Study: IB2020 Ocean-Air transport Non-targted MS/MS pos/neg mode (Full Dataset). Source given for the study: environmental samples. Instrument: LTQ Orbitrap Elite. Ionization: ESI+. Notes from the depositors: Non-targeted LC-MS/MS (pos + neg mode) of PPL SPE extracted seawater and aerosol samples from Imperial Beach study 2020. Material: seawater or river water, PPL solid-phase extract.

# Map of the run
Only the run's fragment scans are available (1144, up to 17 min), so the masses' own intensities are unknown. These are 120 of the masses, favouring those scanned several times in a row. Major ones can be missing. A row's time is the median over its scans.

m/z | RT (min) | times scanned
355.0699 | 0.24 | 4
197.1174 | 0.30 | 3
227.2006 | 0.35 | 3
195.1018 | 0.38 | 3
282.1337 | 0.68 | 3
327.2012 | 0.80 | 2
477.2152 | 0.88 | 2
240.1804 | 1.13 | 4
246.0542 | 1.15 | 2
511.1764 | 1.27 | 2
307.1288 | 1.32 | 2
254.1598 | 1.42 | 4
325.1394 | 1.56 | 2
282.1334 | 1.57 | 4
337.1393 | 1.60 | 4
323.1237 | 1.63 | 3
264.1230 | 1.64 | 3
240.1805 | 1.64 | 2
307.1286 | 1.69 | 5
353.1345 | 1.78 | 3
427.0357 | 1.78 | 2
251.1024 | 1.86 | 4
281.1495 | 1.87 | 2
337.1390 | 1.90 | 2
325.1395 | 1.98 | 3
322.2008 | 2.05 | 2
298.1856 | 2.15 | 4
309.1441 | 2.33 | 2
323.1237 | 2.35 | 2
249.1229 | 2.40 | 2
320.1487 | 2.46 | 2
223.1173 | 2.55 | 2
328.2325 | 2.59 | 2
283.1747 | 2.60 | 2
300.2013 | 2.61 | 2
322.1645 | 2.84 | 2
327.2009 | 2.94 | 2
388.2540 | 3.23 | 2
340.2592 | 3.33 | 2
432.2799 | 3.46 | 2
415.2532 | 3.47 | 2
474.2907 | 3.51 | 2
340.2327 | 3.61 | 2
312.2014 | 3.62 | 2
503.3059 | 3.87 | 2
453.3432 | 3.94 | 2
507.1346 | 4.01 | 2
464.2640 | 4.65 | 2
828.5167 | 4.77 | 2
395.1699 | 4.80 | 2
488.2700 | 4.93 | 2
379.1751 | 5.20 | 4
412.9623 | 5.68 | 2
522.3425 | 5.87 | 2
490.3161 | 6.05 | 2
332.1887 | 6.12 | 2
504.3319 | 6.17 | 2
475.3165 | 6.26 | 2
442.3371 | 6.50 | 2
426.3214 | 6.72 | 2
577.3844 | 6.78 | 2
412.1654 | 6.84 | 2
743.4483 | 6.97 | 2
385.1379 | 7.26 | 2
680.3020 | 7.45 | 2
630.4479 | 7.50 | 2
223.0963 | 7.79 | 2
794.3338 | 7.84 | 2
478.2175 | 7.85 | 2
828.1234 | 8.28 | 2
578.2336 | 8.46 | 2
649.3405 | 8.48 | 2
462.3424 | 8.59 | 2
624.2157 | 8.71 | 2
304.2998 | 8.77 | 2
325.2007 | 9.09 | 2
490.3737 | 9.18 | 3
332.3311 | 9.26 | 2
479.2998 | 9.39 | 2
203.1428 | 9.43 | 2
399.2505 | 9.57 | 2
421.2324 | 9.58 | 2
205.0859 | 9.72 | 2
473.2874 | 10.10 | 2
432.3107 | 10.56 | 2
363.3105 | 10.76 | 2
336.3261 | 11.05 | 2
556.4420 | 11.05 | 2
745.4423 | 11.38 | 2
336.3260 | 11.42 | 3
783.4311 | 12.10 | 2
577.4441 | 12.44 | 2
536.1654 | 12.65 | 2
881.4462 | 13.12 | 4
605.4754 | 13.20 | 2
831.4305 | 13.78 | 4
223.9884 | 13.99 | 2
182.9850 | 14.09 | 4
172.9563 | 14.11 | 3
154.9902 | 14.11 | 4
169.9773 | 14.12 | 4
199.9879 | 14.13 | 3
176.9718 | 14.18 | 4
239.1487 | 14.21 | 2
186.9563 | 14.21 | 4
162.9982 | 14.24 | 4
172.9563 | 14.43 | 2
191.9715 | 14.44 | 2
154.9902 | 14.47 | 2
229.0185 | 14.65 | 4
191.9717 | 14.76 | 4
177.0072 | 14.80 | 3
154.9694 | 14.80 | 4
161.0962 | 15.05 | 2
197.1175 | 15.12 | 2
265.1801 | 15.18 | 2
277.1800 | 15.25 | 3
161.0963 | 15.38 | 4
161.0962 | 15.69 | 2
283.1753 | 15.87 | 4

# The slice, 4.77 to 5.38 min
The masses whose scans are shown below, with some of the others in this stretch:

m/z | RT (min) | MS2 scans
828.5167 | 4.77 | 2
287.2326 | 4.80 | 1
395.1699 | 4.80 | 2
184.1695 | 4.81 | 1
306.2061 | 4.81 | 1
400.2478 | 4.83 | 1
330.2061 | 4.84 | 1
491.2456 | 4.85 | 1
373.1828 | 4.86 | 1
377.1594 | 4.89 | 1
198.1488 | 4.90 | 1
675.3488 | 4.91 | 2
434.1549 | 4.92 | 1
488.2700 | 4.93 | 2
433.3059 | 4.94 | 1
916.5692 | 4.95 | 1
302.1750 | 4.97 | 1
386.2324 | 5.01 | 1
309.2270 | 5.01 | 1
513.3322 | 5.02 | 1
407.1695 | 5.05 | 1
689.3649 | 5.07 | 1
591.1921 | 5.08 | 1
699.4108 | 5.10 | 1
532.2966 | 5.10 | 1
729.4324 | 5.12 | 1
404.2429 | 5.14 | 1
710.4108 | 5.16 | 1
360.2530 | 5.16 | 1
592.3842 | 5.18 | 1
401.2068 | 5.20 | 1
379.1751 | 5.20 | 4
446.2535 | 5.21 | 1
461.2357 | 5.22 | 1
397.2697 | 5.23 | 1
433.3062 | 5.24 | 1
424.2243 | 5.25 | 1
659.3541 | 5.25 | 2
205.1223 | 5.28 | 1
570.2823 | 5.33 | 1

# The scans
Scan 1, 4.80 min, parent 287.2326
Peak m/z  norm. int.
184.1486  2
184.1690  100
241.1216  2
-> Best ion formula, uncertain: C15H31N2O3+. Confidence 0.67. Class: Carboxylic acids and derivatives.
Peak formulas, by exact mass:
  184.1690 = C11H22NO+ (loss of C4H9NO2)
Structure candidates for C15H30N2O3 [M+H]+, most likely first:
  carboxymethyl-dimethyl-[3-(octanoylamino)propyl]azanium, CCCCCCCC(=O)NCCC[N+](C)(C)CC(=O)[O-] (49%)
  none of these (51%)

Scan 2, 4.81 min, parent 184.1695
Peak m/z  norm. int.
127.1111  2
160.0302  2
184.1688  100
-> Composition C11H22NO+; not identified further. Confidence 1.00.
Peak formulas, by exact mass:
  184.1688 = C11H22NO+ (precursor)
  127.1111 = C8H15O+ (loss of C3H7N)
Structure candidates, most likely first:
  N-(2-hydroxypropyl)octanamide, CCCCCCCC(=O)NCC(C)O as [M+H-H2O]+ (5%)
  N-cyclopropyloctanamide, CCCCCCCC(=O)NC1CC1 as [M+H]+ (4%)
  N-(3-hydroxypropyl)octanamide, CCCCCCCC(=O)NCCCO as [M+H-H2O]+ (in silico) (3%)
  none of these (88%)

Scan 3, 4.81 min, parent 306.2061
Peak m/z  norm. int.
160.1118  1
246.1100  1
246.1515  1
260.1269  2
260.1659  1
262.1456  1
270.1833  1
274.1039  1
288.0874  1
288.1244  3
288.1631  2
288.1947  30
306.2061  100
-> C18H28NO3+; most likely C18H27NO3 as [M+H]+. No structure assigned. Confidence 0.89.
Peak formulas, by exact mass:
  306.2061 = C18H28NO3+ (precursor)
  288.1947 = C18H26NO2+ (loss of H2O)
Structure candidates for C18H27NO3 [M+H]+, most likely first:
  Preubetain E, CN1C(CCCCCC(=O)O)CC(O)C1Cc1ccccc1 (10%)
  CCCCCC(O)C=CCNC(Cc1ccccc1)C(=O)O (3%)
  CC(CCC(=O)O)C1CCC2C3CCC(=O)NC3=CCC12C (3%)
  none of these (84%)

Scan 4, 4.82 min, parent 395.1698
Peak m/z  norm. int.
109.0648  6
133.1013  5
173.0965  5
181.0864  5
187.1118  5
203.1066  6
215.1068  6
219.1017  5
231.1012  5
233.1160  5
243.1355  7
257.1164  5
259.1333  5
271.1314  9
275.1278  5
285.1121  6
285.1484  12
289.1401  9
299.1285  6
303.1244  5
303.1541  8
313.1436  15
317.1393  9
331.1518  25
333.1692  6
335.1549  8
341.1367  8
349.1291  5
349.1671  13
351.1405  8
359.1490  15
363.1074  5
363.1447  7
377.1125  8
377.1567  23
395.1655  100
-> Neutral losses: 3 H2O to 341.1367, CH2O2 + H2O to 331.1518, C6H10O5 to 233.1160, C6H12O6 to 215.1068. Small ions: 109.0648 C7H9O+.

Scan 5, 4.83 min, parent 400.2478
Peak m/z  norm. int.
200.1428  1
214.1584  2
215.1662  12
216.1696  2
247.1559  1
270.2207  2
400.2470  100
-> Formula candidates: C24H34NO4+, score 0.89. If right, neutral C24H33NO4, [M+H]+. If C24H34NO4+: assigned product ions: 270.2207 C19H28N+, 214.1584 C15H20N+, 200.1428 C14H18N+.

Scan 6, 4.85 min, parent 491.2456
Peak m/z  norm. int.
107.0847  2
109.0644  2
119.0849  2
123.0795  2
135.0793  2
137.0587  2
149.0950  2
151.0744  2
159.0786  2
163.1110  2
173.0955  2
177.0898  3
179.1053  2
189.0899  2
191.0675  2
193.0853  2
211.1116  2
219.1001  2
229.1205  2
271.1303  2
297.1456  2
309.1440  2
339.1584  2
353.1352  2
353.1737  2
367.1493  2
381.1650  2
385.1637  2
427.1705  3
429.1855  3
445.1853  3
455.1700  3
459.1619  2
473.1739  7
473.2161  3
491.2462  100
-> C21H40NaO11+; most likely C21H40O11 as [M+Na]+. No structure assigned. Another ion of the same compound would help confirm this. Confidence 0.76.
Peak formulas, by exact mass:
  491.2462 = C21H40NaO11+ (precursor)
  229.1205 = C15H17O2+
  219.1001 = C13H15O3+
  211.1116 = C15H15O+
  193.0853 = C11H13O3+
  189.0899 = C12H13O2+
  179.1053 = C11H15O2+
  177.0898 = C11H13O2+
  173.0955 = C12H13O+
  163.1110 = C11H15O+
  151.0744 = C9H11O2+
  149.0950 = C10H13O+
  137.0587 = C8H9O2+
  135.0793 = C9H11O+
  123.0795 = C8H11O+
  119.0849 = C9H11+
  109.0644 = C7H9O+
  107.0847 = C8H11+

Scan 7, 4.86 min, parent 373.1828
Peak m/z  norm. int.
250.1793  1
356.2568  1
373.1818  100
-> Composition C16H30NaO8+; not identified further. Another ion of the same compound would help confirm this.

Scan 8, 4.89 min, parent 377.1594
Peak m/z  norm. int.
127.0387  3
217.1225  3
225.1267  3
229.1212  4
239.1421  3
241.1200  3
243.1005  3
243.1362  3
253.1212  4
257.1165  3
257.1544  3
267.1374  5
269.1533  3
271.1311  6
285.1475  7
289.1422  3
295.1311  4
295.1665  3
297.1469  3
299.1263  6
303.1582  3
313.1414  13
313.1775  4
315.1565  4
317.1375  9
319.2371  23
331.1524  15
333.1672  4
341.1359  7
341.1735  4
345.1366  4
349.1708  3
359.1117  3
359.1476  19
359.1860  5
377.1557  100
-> C20H25O7+; most likely C20H24O7 as [M+H]+. No structure assigned. Confidence 0.75.
Peak formulas, by exact mass:
  377.1557 = C20H25O7+ (precursor)
  359.1476 = C20H23O6+ (loss of H2O)
  331.1524 = C19H23O5+ (loss of CH2O2)
  317.1375 = C18H21O5+ (loss of C2H4O2)
  313.1414 = C19H21O4+ (loss of CH2O2 + H2O)
  303.1582 = C18H23O4+ (loss of C2H2O3)
  299.1263 = C18H19O4+ (loss of C2H6O3)
  297.1469 = C19H21O3+ (loss of CH4O4)
  295.1311 = C19H19O3+
  289.1422 = C17H21O4+ (loss of C3H4O3)
  285.1475 = C18H21O3+ (loss of C2H4O4)
  271.1311 = C17H19O3+ (loss of C3H6O4)
  269.1533 = C18H21O2+ (loss of C2H4O5)
  267.1374 = C18H19O2+ (loss of C2H6O5)
  257.1165 = C16H17O3+ (loss of C4H8O4)
  253.1212 = C17H17O2+ (loss of C3H8O5)
  243.1362 = C16H19O2+ (loss of C4H6O5)
  243.1005 = C15H15O3+ (loss of C5H10O4)
  239.1421 = C17H19O+ (loss of C3H6O6)
  229.1212 = C15H17O2+ (loss of C5H8O5)
  225.1267 = C16H17O+ (loss of C4H8O6)
  127.0387 = C6H7O3+

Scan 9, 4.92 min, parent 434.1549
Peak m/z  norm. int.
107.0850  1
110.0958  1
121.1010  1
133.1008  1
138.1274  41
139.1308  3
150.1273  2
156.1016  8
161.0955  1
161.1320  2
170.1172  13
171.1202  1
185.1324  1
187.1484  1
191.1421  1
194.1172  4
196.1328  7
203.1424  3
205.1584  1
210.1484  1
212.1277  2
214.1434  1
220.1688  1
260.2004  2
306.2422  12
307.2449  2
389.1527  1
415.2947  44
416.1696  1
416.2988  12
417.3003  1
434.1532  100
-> Small ions: 170.1172 C9H16NO2+, 156.1016 C8H14NO2+, 150.1273 C10H16N+, 138.1274 C9H16N+.

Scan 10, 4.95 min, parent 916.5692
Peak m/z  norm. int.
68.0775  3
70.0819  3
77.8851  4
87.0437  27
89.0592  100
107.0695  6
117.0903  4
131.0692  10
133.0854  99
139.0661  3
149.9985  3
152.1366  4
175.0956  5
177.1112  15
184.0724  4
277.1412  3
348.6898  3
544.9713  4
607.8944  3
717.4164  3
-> [M+NH4]+ of C40H82O21, probably OCCOCCOCCOCCOCCOCCOCCOCCOCCOCCOCCOCCOCCOCCOCCOCCOCCOCCOCCOCCO. Confidence 0.76. Class: Organooxygen compounds.
Peak formulas, by exact mass:
  177.1112 = C8H17O4+
  175.0956 = C8H15O4+
  133.0854 = C6H13O3+
  131.0692 = C6H11O3+
  107.0695 = C4H11O3+
  89.0592 = C4H9O2+
  87.0437 = C4H7O2+
Structure candidates for C40H82O21 [M+NH4]+, most likely first:
  OCCOCCOCCOCCOCCOCCOCCOCCOCCOCCOCCOCCOCCOCCOCCOCCOCCOCCOCCOCCO (76%)
  none of these (24%)

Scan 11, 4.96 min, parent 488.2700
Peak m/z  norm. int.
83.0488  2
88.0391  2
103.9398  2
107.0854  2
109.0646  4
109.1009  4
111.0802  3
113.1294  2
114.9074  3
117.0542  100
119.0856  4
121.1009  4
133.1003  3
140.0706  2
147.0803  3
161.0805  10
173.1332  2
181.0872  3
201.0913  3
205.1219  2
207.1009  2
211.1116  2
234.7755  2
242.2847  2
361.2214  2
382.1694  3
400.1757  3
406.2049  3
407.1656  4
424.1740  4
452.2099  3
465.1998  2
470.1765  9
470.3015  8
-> [M+NH4]+ of C20H38O12; a weak lead is O=C(O)CCOCCOCCOCCOCCOCCOCCOCCOCCC(=O)O or something close to it. Confidence 0.50.
Peak formulas, by exact mass:
  161.0805 = C7H13O4+
  117.0542 = C5H9O3+
  109.0646 = C7H9O+
Structure candidates for C20H38O12 [M+NH4]+, most likely first:
  O=C(O)CCOCCOCCOCCOCCOCCOCCOCCOCCC(=O)O (13%)
  COC(=O)COCCOCCOCCOCCOCCOCCOCCOCC(=O)OC (12%)
  none of these (75%)

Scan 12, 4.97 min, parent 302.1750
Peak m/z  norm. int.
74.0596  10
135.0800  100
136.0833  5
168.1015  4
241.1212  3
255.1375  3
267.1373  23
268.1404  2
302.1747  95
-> Tentatively 4-[2-[4-(3-amino-2-hydroxypropoxy)phenyl]propan-2-yl]phenol, CC(C)(c1ccc(O)cc1)c1ccc(OCC(O)CN)cc1 (C18H23NO3, [M+H]+). Confidence 0.60.
Peak formulas, by exact mass:
  302.1747 = C18H24NO3+ (precursor)
  267.1373 = C18H19O2+ (loss of H2O + NH3)
  135.0800 = C9H11O+ (loss of C9H13NO2)
  74.0596 = C3H8NO+
Structure candidates, most likely first:
  4-[2-[4-(3-amino-2-hydroxypropoxy)phenyl]propan-2-yl]phenol, CC(C)(c1ccc(O)cc1)c1ccc(OCC(O)CN)cc1 as [M+H]+ (60%)
  4-[2-[4-(oxiran-2-ylmethoxy)phenyl]propan-2-yl]phenol, CC(C)(c1ccc(O)cc1)c1ccc(OCC2CO2)cc1 as [M+NH4]+ (3%)
  none of these (37%)

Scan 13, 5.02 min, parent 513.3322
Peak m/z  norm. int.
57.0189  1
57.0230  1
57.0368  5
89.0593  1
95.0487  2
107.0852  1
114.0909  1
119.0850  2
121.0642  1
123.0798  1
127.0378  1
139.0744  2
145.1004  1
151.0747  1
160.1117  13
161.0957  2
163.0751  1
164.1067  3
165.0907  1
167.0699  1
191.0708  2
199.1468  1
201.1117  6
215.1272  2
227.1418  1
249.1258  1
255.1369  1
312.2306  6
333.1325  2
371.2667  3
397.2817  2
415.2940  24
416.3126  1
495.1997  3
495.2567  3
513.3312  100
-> Small ions: 165.0907 C10H13O2+, 164.1067 C10H14NO+, 160.1117 C11H14N+, 151.0747 C9H11O2+, 121.0642 C8H9O+, 119.0850 C9H11+, 95.0487 C6H7O+. Formula candidates: C30H45N2O5+, score 0.47.

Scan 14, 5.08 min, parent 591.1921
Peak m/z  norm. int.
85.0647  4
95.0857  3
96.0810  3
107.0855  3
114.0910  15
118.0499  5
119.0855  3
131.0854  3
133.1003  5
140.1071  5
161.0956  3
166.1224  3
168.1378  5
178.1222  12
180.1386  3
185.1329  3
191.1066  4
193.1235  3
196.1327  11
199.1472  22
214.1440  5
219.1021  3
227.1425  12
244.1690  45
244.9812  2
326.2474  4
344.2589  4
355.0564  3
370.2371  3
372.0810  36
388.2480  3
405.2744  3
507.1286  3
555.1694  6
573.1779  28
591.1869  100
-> Neutral losses: 2 H2O to 555.1694. Small ions: 168.1378 C10H18NO+, 166.1224 C10H16NO+, 133.1003 C10H13+, 131.0854 C10H11+, 119.0855 C9H11+, 118.0499 C4H8NO3+, 114.0910 C6H12NO+, 107.0855 C8H11+, 85.0647 C5H9O+.

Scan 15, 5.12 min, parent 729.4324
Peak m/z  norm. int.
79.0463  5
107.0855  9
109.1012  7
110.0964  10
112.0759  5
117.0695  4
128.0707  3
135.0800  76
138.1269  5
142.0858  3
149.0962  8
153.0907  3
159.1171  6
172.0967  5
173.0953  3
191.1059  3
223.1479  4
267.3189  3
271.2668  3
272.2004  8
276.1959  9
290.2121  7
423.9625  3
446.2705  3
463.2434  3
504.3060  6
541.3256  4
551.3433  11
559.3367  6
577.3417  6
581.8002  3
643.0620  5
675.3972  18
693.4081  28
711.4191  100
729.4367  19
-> Neutral losses: H2O to 711.4191, 2 H2O to 693.4081, 3 H2O to 675.3972. Small ions: 135.0800 C9H11O+, 110.0964 C7H12N+, 107.0855 C8H11+.

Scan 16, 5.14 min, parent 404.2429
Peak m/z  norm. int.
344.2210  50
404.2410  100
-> Composition C23H34NO5+; not identified further. Confidence 0.99.
Peak formulas, by exact mass:
  404.2410 = C23H34NO5+ (precursor)
  344.2210 = C21H30NO3+ (loss of C2H4O2)

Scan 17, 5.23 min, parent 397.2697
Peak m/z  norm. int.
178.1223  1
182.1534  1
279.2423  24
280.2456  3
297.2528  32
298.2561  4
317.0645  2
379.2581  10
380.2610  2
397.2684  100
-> Best ion formula, uncertain: C21H37N2O5+. Confidence 0.57.
Peak formulas, by exact mass:
  397.2684 = C21H37N2O5+ (precursor)
  379.2581 = C21H35N2O4+ (loss of H2O)
  297.2528 = C17H33N2O2+ (loss of C4H4O3)
  279.2423 = C17H31N2O+ (loss of C4H6O4)

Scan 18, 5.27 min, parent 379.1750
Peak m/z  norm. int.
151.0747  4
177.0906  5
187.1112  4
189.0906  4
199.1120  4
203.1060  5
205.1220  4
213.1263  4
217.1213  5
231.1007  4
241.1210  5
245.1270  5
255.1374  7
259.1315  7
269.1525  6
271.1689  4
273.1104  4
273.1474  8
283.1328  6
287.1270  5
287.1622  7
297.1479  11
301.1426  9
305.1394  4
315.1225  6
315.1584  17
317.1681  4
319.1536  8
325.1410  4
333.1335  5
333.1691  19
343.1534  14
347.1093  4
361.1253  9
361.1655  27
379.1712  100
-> Neutral losses: 2 H2O to 343.1534, CH2O2 to 333.1691, C2H4O2 to 319.1536, CH2O2 + H2O to 315.1584. Small ions: 151.0747 C9H11O2+.

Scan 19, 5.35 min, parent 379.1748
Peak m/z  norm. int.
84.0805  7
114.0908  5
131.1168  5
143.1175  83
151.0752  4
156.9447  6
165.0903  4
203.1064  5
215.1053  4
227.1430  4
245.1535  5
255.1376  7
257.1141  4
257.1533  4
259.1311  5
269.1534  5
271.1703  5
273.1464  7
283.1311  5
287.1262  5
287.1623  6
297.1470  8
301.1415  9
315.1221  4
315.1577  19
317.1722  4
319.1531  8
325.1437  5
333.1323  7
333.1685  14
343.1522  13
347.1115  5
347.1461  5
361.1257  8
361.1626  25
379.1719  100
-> C20H27O7+; most likely C20H26O7 as [M+H]+. No structure assigned.

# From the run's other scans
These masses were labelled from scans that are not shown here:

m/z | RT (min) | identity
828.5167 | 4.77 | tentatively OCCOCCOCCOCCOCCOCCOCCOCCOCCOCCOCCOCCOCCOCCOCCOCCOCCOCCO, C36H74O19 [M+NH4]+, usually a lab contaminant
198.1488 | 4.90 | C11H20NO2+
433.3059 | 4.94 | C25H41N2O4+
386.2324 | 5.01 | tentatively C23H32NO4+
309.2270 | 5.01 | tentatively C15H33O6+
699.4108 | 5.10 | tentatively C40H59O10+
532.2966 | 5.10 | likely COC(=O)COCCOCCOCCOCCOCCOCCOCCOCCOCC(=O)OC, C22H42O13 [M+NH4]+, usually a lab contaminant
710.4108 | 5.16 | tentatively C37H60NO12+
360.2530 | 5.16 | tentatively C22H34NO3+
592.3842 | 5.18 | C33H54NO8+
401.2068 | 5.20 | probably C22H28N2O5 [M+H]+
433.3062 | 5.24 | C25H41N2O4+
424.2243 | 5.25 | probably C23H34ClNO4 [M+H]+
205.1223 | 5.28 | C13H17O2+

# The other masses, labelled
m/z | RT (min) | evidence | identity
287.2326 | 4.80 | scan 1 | tentatively C15H31N2O3+
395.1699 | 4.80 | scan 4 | unassigned
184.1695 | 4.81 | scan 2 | C11H22NO+
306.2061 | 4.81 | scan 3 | probably C18H27NO3 [M+H]+
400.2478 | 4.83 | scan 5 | unassigned
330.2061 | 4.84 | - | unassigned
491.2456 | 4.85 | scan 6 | probably C21H40O11 [M+Na]+
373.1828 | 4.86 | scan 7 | probably C16H30NaO8+
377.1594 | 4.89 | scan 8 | probably C20H24O7 [M+H]+
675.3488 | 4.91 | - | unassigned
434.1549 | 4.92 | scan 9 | unassigned
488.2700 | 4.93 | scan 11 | tentatively O=C(O)CCOCCOCCOCCOCCOCCOCCOCCOCCC(=O)O or an isomer, C20H38O12 [M+NH4]+, usually a lab contaminant
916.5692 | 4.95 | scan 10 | likely OCCOCCOCCOCCOCCOCCOCCOCCOCCOCCOCCOCCOCCOCCOCCOCCOCCOCCOCCOCCO, C40H82O21 [M+NH4]+, usually a lab contaminant
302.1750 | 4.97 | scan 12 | tentatively 4-[2-[4-(3-amino-2-hydroxypropoxy)phenyl]propan-2-yl]phenol, C18H23NO3 [M+H]+, usually a lab contaminant
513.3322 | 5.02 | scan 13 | unassigned
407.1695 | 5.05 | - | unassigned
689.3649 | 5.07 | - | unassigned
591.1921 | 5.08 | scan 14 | unassigned
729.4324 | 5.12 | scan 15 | unassigned
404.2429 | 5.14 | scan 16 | C23H34NO5+
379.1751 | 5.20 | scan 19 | probably C20H26O7 [M+H]+
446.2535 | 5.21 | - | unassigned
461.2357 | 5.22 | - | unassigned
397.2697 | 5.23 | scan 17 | tentatively C21H37N2O5+
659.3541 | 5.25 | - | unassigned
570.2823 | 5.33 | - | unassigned